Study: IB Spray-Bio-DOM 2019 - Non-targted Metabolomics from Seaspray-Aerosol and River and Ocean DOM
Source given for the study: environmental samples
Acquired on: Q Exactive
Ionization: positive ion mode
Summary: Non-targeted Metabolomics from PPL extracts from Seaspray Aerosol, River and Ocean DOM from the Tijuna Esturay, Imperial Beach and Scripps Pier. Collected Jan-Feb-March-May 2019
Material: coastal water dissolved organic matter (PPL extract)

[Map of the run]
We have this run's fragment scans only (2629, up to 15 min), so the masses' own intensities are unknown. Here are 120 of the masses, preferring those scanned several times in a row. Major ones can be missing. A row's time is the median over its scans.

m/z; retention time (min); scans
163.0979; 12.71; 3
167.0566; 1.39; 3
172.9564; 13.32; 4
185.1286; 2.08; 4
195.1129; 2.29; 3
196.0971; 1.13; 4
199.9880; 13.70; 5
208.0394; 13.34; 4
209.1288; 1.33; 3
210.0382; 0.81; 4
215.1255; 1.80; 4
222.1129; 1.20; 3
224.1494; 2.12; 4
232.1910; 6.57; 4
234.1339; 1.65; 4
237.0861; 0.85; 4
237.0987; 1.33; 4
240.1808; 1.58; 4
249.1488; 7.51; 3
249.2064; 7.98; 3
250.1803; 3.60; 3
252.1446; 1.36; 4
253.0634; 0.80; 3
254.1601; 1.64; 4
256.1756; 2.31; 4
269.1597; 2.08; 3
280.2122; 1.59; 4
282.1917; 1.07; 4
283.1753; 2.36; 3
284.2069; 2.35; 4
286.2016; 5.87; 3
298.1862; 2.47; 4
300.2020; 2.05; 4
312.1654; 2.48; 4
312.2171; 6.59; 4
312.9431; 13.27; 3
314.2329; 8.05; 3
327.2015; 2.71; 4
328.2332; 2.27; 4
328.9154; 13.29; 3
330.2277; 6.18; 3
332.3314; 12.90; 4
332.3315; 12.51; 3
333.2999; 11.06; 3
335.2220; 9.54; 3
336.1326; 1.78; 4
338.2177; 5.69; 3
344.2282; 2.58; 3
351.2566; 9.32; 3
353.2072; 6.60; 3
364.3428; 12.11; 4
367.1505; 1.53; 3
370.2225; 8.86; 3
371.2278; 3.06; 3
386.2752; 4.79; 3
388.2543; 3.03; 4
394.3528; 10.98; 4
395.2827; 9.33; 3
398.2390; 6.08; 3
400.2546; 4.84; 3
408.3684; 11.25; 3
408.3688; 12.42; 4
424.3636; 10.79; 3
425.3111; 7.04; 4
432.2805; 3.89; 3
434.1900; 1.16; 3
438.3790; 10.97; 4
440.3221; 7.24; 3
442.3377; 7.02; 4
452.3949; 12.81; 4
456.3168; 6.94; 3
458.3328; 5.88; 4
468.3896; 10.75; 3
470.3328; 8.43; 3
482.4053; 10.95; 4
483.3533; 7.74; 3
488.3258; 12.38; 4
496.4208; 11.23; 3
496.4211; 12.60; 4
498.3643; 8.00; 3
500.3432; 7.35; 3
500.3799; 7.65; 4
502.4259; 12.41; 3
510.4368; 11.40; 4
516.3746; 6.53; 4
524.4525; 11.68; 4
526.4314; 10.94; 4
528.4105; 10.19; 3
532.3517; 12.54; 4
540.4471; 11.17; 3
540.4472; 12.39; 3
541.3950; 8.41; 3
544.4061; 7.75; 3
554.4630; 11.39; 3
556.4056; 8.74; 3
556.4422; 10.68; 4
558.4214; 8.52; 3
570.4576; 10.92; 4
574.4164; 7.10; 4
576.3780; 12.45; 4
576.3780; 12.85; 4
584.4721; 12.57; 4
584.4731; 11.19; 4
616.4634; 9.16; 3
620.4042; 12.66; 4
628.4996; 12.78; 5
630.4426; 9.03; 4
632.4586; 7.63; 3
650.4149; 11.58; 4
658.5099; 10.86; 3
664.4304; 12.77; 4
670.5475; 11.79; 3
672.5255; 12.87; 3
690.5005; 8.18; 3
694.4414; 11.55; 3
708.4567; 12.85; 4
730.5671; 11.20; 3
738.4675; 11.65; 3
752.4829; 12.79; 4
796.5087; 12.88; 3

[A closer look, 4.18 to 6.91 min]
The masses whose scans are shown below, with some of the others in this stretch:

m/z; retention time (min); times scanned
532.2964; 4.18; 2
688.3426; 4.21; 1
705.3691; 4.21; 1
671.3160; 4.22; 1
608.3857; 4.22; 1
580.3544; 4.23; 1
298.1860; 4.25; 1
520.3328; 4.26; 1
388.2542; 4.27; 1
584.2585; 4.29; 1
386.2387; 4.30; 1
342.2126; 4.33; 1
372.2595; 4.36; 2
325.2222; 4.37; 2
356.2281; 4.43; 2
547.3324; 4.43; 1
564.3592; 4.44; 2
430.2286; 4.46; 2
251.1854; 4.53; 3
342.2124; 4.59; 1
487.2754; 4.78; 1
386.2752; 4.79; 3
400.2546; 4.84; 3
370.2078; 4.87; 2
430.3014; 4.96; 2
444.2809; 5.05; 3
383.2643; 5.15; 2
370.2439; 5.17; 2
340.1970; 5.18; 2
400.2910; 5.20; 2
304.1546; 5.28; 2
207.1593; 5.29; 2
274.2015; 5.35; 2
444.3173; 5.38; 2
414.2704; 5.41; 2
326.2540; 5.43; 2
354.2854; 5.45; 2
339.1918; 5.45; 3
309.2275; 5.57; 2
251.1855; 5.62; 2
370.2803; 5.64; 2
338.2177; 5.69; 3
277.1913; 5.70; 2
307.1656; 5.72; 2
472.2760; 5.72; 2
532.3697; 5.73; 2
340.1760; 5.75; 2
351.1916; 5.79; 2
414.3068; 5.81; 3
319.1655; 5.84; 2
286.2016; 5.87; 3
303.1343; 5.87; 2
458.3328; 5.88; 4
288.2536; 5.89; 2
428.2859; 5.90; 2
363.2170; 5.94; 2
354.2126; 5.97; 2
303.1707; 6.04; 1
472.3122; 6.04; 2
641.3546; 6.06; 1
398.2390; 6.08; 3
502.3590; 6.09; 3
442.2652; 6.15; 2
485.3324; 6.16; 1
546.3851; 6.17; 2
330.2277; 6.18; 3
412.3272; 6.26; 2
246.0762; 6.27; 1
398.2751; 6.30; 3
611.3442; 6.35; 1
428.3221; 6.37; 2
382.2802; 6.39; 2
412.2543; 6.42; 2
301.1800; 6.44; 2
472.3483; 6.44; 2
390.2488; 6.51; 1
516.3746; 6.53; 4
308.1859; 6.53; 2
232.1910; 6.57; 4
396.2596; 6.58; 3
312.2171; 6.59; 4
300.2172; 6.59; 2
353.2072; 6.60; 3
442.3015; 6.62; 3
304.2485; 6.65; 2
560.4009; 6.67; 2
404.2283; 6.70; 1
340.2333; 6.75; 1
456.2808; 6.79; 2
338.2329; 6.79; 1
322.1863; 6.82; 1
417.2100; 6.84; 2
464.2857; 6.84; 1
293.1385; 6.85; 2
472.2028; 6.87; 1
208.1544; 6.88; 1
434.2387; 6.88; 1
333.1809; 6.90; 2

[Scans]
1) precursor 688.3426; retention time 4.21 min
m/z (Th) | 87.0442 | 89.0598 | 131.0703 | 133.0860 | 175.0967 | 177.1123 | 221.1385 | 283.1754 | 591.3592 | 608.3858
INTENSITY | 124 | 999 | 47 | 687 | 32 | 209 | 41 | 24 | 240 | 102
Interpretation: Tentative composition C26H58NO17S+. Estimated probability 0.61.
Chance of each structure for C26H54O17S [M+NH4]+:
  49% O=S(=O)(O)OCCOCCOCCOCCOCCOCCOCCOCCOCCOCCOCCOCCOCCO
  51% none of these

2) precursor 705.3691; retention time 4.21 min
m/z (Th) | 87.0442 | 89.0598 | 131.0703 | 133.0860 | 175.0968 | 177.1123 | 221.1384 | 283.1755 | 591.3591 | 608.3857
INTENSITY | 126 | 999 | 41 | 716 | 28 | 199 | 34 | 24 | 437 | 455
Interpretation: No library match. Ranked ion formulas (unconfirmed): C38H59O8P2+, score 0.10. Low-mass fragments fit 89.0598 C4H9O2+, 87.0442 C4H7O2+.

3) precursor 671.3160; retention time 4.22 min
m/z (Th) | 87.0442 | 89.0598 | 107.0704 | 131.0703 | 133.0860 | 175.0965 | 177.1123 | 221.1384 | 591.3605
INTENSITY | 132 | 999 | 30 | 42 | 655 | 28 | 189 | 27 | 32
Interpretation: Ion C26H55O17S+, likely [M+H]+ of C26H54O17S; structure open. Estimated probability 0.81. Likely class: Organic sulfuric acids and derivatives.
Chance of each structure for C26H54O17S [M+H]+:
  49% O=S(=O)(O)OCCOCCOCCOCCOCCOCCOCCOCCOCCOCCOCCOCCOCCO
  51% none of these

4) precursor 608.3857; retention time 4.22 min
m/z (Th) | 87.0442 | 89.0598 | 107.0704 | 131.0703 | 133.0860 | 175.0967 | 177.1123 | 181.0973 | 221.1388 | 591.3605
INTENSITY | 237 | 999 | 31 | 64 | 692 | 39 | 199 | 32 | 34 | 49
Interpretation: Formula C26H54O14, ion [M+NH4]+. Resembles HO-PEG13-OH (OCCOCCOCCOCCOCCOCCOCCOCCOCCOCCOCCOCCOCCO) but not peak for peak; possibly an isomer.

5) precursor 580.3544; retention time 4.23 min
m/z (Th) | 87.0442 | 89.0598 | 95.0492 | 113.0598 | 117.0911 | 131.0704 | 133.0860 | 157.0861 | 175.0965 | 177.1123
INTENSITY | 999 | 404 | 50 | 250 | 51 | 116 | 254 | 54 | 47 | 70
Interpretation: Tentative composition C24H54NO14+. Estimated probability 0.66. Likely class: Organooxygen compounds.
Chance of each structure for C24H50O14 [M+NH4]+:
  20% OCCOCCOCCOCCOCCOCCOCCOCCOCCOCCOCCOCCOO
  4% OCCOCCOCCOCCOCCOCCOOCCOCCOCCOCCOCCOCCO
  76% none of these

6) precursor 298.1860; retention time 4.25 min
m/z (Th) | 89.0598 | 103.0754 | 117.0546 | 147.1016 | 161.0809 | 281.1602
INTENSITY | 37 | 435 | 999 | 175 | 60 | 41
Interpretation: Ion C12H28NO7+, likely [M+NH4]+ of C12H24O7; structure open. Estimated probability 1.00. Likely class: Carboxylic acids and derivatives.
Chance of each structure for C12H24O7 [M+NH4]+:
  43% COCCOCCOCCOCCOCC(=O)OC
  25% COCCOCCOCCOCCOC(=O)COC
  32% none of these

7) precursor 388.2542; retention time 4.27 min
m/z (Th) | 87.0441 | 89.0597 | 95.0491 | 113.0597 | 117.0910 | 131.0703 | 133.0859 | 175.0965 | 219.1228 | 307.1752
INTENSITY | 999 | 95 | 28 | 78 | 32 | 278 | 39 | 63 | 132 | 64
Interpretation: Tentatively Octaethylene glycol, OCCOCCOCCOCCOCCOCCOCCOCCO (C16H34O9, [M+NH4]+). Estimated probability 0.66. Likely class: Organooxygen compounds.
Chance of each structure for C16H34O9 [M+NH4]+:
  66% Octaethylene glycol, OCCOCCOCCOCCOCCOCCOCCOCCO
  34% none of these

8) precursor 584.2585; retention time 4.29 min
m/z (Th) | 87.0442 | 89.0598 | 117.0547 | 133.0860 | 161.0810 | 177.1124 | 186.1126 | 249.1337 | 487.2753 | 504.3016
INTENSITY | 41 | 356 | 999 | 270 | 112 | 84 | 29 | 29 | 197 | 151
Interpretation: Ion C21H46NO15S+, likely [M+NH4]+ of C21H42O15S; structure open. Estimated probability 0.79.
Chance of each structure for C21H42O15S [M+NH4]+:
  16% COC(=O)COCCOCCOCCOCCOCCOCCOCCOCCOCCOS(=O)(=O)O (in silico)
  84% none of these

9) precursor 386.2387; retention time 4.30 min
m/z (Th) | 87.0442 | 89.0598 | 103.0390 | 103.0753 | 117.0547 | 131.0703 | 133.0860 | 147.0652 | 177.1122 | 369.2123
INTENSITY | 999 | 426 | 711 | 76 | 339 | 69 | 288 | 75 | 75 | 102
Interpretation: Ion C16H36NO9+, likely [M+NH4]+ of C16H32O9; structure open. Estimated probability 0.99.
Chance of each structure for C16H32O9 [M+NH4]+:
  18% COC(=O)CCOCCOCCOCCOCCOCCOCCO
  4% COCCOCCOCCOCCOCCOCCOCC(=O)OC
  3% COCCOCCOCCOCCOCCOCCOCCC(=O)O
  75% none of these

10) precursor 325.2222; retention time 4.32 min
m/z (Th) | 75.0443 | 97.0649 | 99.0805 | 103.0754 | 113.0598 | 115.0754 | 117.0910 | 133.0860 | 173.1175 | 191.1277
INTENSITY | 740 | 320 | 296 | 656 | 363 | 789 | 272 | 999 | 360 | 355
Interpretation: Ion C15H33O7+, likely [M+H]+ of C15H32O7; structure open. Estimated probability 0.91.
Chance of each structure for C15H32O7 [M+H]+:
  12% CC(O)COCC(COCC(C)OCC(C)O)OCC(C)O
  5% CC(O)COC(C)COCC(O)COC(C)COC(C)CO
  83% none of these

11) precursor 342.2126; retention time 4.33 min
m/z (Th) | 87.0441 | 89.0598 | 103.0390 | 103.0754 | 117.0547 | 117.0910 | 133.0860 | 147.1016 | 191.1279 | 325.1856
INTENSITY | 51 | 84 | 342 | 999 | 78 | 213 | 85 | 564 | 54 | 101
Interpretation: Ion C14H32NO8+, likely [M+NH4]+ of C14H28O8; structure open. Estimated probability 0.98.

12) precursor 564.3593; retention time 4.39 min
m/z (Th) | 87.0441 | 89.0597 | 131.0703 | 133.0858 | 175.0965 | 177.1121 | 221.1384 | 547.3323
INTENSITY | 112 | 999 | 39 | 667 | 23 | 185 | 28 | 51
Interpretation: [M+NH4]+ of dodecaethylene glycol (C24H50O13); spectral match. OCCOCCOCCOCCOCCOCCOCCOCCOCCOCCOCCOCCO. Belongs to Organic oxygen compounds > Organooxygen compounds.

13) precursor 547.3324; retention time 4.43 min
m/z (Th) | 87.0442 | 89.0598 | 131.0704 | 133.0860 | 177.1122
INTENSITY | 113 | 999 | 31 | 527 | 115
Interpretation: Elutes with scan 12, and the two masses fit one molecule, C24H50O13, as [M+NH4]+ there and [M+H]+ here. Likely dodecaethylene glycol, OCCOCCOCCOCCOCCOCCOCCOCCOCCOCCOCCOCCO (C24H50O13, [M+H]+). Estimated probability 0.84. Likely class: Organooxygen compounds.
Chance of each structure for C24H50O13 [M+H]+:
  84% dodecaethylene glycol, OCCOCCOCCOCCOCCOCCOCCOCCOCCOCCOCCOCCO
  16% none of these

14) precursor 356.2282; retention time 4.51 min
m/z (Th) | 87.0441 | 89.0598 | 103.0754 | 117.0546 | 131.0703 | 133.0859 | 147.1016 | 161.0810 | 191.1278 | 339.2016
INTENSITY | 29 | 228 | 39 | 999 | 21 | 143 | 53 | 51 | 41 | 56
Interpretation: Ion C15H34NO8+, likely [M+NH4]+ of C15H30O8; structure open. Estimated probability 0.98.
Chance of each structure for C15H30O8 [M+NH4]+:
  18% CCOCCOCCOCCOCCOCCOCC(=O)OC
  9% COCCOCCOCCOCCOCCOCCC(=O)OC
  3% CCOC(=O)COCCOCCOCCOCCOCCOC
  70% none of these

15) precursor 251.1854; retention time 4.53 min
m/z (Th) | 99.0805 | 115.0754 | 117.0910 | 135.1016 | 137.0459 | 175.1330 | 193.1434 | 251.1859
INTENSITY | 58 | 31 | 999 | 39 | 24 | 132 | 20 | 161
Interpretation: Ion C12H27O5+, likely [M+H]+ of C12H26O5; structure open. Estimated probability 0.99. Likely class: Organooxygen compounds.
Chance of each structure for C12H26O5 [M+H]+:
  29% CC(O)COCC(C)OC(C)COCC(C)O
  18% Tetrapropylene glycol, CC(O)COC(C)COC(C)COC(C)CO
  17% CC(O)COC(C)COCC(C)OCC(C)O
  9% 1-[2-[2-(2-hydroxypropoxy)propoxy]propoxy]propan-2-ol, CC(O)COCC(C)OCC(C)OCC(C)O
  9% 3-[3-[3-(3-hydroxypropoxy)propoxy]propoxy]propan-1-ol, OCCCOCCCOCCCOCCCO
  18% none of these

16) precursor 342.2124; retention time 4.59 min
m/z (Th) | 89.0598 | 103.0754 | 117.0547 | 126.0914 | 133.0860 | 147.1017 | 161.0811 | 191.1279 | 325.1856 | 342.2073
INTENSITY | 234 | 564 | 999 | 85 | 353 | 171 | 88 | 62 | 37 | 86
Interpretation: Ion formula C14H32NO8+; adduct and structure open. Estimated probability 1.00. Likely class: Carboxylic acids and derivatives.

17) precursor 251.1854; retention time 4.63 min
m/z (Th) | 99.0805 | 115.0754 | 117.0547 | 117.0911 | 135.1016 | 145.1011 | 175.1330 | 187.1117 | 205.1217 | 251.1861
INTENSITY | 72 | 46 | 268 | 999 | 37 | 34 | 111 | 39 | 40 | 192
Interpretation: Ion C12H27O5+, likely [M+H]+ of C12H26O5; structure open. Estimated probability 0.98. Likely class: Organooxygen compounds.

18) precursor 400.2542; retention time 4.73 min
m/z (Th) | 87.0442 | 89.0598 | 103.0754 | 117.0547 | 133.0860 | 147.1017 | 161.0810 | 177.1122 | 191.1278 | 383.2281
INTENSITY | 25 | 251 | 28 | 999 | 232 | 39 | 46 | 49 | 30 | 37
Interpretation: Ion C17H38NO9+, likely [M+NH4]+ of C17H34O9; structure open. Estimated probability 0.96.

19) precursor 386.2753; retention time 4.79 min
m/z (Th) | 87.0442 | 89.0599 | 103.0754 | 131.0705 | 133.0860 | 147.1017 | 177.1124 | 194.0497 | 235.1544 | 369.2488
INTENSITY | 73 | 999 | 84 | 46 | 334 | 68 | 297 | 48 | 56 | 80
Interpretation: Ion C17H40NO8+, likely [M+NH4]+ of C17H36O8; structure open. Estimated probability 0.98. Likely class: Organooxygen compounds.
Chance of each structure for C17H36O8 [M+NH4]+:
  7% CC(O)COC(C)COC(C)COCCOCCOCCOCCO (in silico)
  6% CC(CO)OCC(C)OCC(C)OCCOCCOCCOCCO (in silico)
  87% none of these

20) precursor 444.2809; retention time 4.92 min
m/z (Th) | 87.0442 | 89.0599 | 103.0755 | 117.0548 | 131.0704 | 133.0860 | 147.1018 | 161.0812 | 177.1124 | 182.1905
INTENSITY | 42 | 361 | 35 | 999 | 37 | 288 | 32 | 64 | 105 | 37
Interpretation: Ion C19H42NO10+, likely [M+NH4]+ of C19H38O10; structure open. Estimated probability 0.94. Likely class: Carboxylic acids and derivatives.

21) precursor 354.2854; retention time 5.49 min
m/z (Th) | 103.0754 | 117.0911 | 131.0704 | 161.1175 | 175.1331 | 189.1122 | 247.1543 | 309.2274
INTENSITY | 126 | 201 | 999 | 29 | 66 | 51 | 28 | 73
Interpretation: Ion C17H40NO6+, likely [M+NH4]+ of C17H36O6; structure open. Estimated probability 0.91. Likely class: Organooxygen compounds. A better scan would help confirm this.
Chance of each structure for C17H36O6 [M+NH4]+:
  38% CCOCC(C)OCC(C)OCC(C)OCC(C)OCC(C)O
  10% CCOC(C)COC(C)COC(C)COC(C)COC(C)CO
  3% CCOCCCOCCCOCCCOCCCOCCCO (in silico)
  49% none of these

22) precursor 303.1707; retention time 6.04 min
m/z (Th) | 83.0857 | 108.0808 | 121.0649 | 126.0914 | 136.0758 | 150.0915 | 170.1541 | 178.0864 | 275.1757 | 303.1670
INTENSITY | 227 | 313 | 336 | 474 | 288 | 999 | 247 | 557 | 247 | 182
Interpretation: Ion formula C17H23N2O3+; adduct and structure open. Estimated probability 0.99.

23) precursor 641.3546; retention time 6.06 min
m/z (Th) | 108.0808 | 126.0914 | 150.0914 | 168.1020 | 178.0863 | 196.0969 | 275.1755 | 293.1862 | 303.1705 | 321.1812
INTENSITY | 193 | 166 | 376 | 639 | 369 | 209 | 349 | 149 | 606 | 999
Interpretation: Ion formula C34H49N4O8+; adduct and structure open. This ion alone may not settle the call. Estimated probability 0.93.

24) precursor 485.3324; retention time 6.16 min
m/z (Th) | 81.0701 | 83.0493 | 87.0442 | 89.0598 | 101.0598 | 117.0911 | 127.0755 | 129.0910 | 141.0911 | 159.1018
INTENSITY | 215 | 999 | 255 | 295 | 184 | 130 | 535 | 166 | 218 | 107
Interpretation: Ion C23H49O10+, likely [M+H]+ of C23H48O10; structure open. Estimated probability 0.91. Likely class: Organooxygen compounds.

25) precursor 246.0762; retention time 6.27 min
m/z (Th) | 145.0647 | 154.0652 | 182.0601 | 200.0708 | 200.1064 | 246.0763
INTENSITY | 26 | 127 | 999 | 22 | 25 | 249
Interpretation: Ion C13H12NO4+, likely [M+H]+ of C13H11NO4; structure open. Estimated probability 0.73.

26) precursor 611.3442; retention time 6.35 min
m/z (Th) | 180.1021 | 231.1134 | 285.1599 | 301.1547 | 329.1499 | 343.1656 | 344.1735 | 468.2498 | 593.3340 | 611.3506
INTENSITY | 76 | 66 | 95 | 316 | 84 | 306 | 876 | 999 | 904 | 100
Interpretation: Ion C33H47N4O7+, likely [M+H]+ of C33H46N4O7; structure open. Estimated probability 0.96. Likely class: Tetrapyrroles and derivatives.

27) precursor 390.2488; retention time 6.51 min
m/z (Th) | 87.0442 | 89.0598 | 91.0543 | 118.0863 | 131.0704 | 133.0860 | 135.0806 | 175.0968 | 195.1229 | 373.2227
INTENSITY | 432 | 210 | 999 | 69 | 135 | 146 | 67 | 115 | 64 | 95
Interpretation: Ion formula C19H36NO7+; adduct and structure open. Estimated probability 0.99. Likely class: Benzene and substituted derivatives.

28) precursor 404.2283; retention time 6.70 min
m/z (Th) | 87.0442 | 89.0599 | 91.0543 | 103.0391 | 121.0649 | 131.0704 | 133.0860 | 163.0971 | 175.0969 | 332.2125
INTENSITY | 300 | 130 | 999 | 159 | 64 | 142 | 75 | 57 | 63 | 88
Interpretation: Ion C19H34NO8+, likely [M+NH4]+ of C19H30O8; structure open. Estimated probability 0.78. Likely class: Benzene and substituted derivatives.
Chance of each structure for C19H30O8 [M+NH4]+:
  34% O=C(COCCOCCOCCOCCOCCO)OCc1ccccc1
  28% O=C(O)COCCOCCOCCOCCOCCOCc1ccccc1
  38% none of these

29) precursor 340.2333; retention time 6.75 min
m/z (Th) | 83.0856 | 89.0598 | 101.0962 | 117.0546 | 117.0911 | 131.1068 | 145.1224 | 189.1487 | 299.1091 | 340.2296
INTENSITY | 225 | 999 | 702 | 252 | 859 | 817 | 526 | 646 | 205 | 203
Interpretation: Ion C15H34NO7+, likely [M+NH4]+ of C15H30O7; structure open. Estimated probability 0.77.

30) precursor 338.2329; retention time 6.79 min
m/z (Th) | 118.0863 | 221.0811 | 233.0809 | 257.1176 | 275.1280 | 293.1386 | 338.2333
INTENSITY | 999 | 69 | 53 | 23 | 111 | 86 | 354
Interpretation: Ion C19H32NO4+, likely [M+H]+ of C19H31NO4; structure open. Estimated probability 0.91. Likely class: Prenol lipids.
Chance of each structure for C19H31NO4 [M+H]+:
  8% C=C1CCCC2(C)CC3OC(=O)C(CN(CCO)CCO)C3CC12 (in silico)
  8% C=C1CCCC2(C)CC3OC(=O)C(CNC(C)(CO)CO)C3CC12
  84% none of these

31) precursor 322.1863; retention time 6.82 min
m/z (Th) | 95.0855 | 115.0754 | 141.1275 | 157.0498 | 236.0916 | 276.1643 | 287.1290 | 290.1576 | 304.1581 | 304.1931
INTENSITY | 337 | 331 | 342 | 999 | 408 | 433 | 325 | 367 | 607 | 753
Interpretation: Ion formula C14H28NO7+; adduct and structure open. A better scan would help confirm this. Estimated probability 0.91.

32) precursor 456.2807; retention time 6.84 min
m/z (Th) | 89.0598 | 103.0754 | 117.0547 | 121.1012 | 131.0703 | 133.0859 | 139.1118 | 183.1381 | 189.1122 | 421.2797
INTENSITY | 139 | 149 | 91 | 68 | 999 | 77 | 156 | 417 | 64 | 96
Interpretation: Ion C20H42NO10+, likely [M+NH4]+ of C20H38O10; structure open. Estimated probability 0.76.

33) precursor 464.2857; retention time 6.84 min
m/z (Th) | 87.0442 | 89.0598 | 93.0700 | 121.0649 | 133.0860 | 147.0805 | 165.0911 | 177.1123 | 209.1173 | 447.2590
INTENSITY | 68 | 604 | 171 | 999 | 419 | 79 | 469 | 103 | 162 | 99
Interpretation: Tentatively OCCOCCOCCOCCOCCOCCOCCOCCOc1ccccc1 (C22H38O9, [M+NH4]+). Estimated probability 0.68. Likely class: Phenol ethers.
Chance of each structure for C22H38O9 [M+NH4]+:
  68% OCCOCCOCCOCCOCCOCCOCCOCCOc1ccccc1
  32% none of these

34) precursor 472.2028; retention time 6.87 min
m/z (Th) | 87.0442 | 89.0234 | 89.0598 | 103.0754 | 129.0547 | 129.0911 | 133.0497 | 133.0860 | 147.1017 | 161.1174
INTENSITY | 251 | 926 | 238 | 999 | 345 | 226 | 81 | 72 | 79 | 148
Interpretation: Tentative composition C18H34NO13+. Estimated probability 0.53.

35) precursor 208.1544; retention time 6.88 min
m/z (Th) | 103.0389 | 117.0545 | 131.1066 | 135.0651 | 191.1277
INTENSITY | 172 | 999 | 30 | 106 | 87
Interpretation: Ion C9H22NO4+, likely [M+NH4]+ of C9H18O4; structure open. Some main peaks are unassigned, so the spectrum may be mixed.

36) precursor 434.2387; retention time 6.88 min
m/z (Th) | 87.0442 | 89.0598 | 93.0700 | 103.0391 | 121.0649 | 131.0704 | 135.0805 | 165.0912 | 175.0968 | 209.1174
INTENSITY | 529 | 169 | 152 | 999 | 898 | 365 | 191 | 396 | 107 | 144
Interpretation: Tentatively O=C(O)COCCOCCOCCOCCOCCOCCOc1ccccc1 (C20H32O9, [M+NH4]+). Estimated probability 0.53.
Chance of each structure for C20H32O9 [M+NH4]+:
  53% O=C(O)COCCOCCOCCOCCOCCOCCOc1ccccc1
  47% none of these

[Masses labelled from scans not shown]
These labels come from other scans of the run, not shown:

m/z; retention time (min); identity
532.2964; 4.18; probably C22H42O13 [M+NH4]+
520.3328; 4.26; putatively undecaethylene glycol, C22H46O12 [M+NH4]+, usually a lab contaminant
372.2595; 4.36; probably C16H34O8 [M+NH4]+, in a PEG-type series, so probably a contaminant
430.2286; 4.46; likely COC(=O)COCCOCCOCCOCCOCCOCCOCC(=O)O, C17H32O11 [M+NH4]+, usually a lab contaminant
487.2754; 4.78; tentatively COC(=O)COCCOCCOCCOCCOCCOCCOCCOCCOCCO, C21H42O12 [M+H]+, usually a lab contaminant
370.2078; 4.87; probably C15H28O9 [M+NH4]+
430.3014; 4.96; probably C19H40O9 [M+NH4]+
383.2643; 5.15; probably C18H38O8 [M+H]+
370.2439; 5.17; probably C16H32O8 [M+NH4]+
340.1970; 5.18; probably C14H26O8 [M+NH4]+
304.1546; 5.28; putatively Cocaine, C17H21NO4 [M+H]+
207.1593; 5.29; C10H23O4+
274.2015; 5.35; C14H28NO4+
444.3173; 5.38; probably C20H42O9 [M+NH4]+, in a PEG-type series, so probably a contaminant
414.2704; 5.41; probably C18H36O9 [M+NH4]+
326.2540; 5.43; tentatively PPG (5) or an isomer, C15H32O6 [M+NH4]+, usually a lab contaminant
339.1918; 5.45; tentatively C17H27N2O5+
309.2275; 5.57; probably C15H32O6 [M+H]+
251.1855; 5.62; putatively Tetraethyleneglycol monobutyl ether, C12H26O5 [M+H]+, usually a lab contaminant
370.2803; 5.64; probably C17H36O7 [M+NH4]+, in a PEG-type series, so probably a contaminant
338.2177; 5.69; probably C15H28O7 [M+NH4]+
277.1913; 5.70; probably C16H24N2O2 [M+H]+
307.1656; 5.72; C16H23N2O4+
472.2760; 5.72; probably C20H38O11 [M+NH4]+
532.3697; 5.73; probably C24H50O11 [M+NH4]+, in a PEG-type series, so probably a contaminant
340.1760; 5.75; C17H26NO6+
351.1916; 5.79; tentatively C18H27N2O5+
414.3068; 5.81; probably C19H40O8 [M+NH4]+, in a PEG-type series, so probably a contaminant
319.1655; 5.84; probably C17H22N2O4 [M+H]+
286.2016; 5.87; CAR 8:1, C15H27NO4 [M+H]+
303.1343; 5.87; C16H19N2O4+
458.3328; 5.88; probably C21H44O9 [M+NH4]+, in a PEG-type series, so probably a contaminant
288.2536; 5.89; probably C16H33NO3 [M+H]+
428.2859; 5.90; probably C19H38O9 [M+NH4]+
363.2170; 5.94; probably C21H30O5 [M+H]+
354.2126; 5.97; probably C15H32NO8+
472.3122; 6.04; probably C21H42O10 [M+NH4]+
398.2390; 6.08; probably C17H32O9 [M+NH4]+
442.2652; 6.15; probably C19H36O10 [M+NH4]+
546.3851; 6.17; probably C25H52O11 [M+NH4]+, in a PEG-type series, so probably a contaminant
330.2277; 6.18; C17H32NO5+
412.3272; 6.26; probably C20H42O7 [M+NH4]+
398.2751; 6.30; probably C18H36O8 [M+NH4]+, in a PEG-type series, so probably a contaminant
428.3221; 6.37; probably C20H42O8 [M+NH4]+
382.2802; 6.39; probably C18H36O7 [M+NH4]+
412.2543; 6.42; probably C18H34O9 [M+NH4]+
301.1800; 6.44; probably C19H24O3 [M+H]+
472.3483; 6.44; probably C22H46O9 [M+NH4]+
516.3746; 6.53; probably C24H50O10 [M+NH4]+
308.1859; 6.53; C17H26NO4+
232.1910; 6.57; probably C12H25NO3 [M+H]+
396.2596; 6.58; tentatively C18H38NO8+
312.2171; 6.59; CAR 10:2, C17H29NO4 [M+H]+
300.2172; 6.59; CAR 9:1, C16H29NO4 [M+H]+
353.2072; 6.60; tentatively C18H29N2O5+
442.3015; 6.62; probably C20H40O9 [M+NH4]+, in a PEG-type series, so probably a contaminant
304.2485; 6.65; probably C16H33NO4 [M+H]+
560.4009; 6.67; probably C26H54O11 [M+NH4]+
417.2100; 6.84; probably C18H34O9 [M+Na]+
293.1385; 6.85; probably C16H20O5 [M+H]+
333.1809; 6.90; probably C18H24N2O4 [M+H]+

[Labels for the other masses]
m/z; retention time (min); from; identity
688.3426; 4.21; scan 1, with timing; probably [M+NH4]+ of the molecule that gives 671.3160 (C26H54O17S), in a PEG-type series, so probably a contaminant
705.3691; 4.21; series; probably an ethoxylated polymer, one of a series 44.026 Da apart in neutral mass
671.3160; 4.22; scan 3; probably C26H54O17S [M+H]+, in a PEG-type series, so probably a contaminant
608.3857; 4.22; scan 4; tentatively HO-PEG13-OH or an isomer, C26H54O14 [M+NH4]+, usually a lab contaminant
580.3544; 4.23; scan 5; tentatively C24H54NO14+, in a PEG-type series, so probably a contaminant
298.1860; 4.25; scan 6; probably C12H24O7 [M+NH4]+, in a PEG-type series, so probably a contaminant
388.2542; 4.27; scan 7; tentatively Octaethylene glycol, C16H34O9 [M+NH4]+, usually a lab contaminant
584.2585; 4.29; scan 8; probably C21H42O15S [M+NH4]+
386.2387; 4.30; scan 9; probably C16H32O9 [M+NH4]+, in a PEG-type series, so probably a contaminant
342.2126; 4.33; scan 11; probably C14H28O8 [M+NH4]+, in a PEG-type series, so probably a contaminant
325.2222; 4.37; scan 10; probably C15H32O7 [M+H]+
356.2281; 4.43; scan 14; probably C15H30O8 [M+NH4]+, in a PEG-type series, so probably a contaminant
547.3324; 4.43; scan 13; likely dodecaethylene glycol, C24H50O13 [M+H]+, usually a lab contaminant
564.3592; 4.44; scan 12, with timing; probably [M+NH4]+ of the molecule that gives 547.3324 (likely dodecaethylene glycol), usually a lab contaminant
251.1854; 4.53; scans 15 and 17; probably C12H26O5 [M+H]+
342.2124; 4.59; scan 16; C14H32NO8+, in a PEG-type series, so probably a contaminant
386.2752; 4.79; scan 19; probably C17H36O8 [M+NH4]+
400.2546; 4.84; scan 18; probably C17H34O9 [M+NH4]+, in a PEG-type series, so probably a contaminant
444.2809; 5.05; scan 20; probably C19H38O10 [M+NH4]+, in a PEG-type series, so probably a contaminant
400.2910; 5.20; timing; probably [M+NH4]+ of the molecule that gives 383.2643 (C18H38O8)
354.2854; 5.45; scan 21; probably C17H36O6 [M+NH4]+
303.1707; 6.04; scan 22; C17H23N2O3+
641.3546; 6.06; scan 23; probably C34H49N4O8+
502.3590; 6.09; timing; probably [M+NH4]+ of the molecule that gives 485.3324 (C23H48O10)
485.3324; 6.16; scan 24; probably C23H48O10 [M+H]+
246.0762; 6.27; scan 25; probably C13H11NO4 [M+H]+
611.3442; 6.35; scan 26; probably C33H46N4O7 [M+H]+
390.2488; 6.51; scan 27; C19H36NO7+
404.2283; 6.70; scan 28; probably C19H30O8 [M+NH4]+
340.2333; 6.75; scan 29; probably C15H30O7 [M+NH4]+
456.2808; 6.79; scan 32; probably C20H38O10 [M+NH4]+
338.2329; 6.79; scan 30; probably C19H31NO4 [M+H]+
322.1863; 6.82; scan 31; probably C14H28NO7+
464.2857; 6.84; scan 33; tentatively OCCOCCOCCOCCOCCOCCOCCOCCOc1ccccc1, C22H38O9 [M+NH4]+, usually a lab contaminant
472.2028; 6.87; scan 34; tentatively C18H34NO13+
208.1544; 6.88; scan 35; probably C9H18O4 [M+NH4]+ (the spectrum may be mixed)
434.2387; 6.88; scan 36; tentatively O=C(O)COCCOCCOCCOCCOCCOCCOc1ccccc1, C20H32O9 [M+NH4]+, usually a lab contaminant

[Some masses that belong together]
- At 4.22 min, 2 masses probably come from one molecule, C26H54O17S, in a PEG-type series, so probably a contaminant: 671.3160 [M+H]+ and 688.3426 [M+NH4]+.
- At 4.43 min, 2 masses probably come from one molecule, likely dodecaethylene glycol (C24H50O13), usually a lab contaminant: 547.3324 [M+H]+ and 564.3592 [M+NH4]+.
- At 5.15 min, 2 masses probably come from one molecule, C18H38O8: 383.2643 [M+H]+ and 400.2910 [M+NH4]+.
- At 6.16 min, 2 masses probably come from one molecule, C23H48O10: 485.3324 [M+H]+ and 502.3590 [M+NH4]+.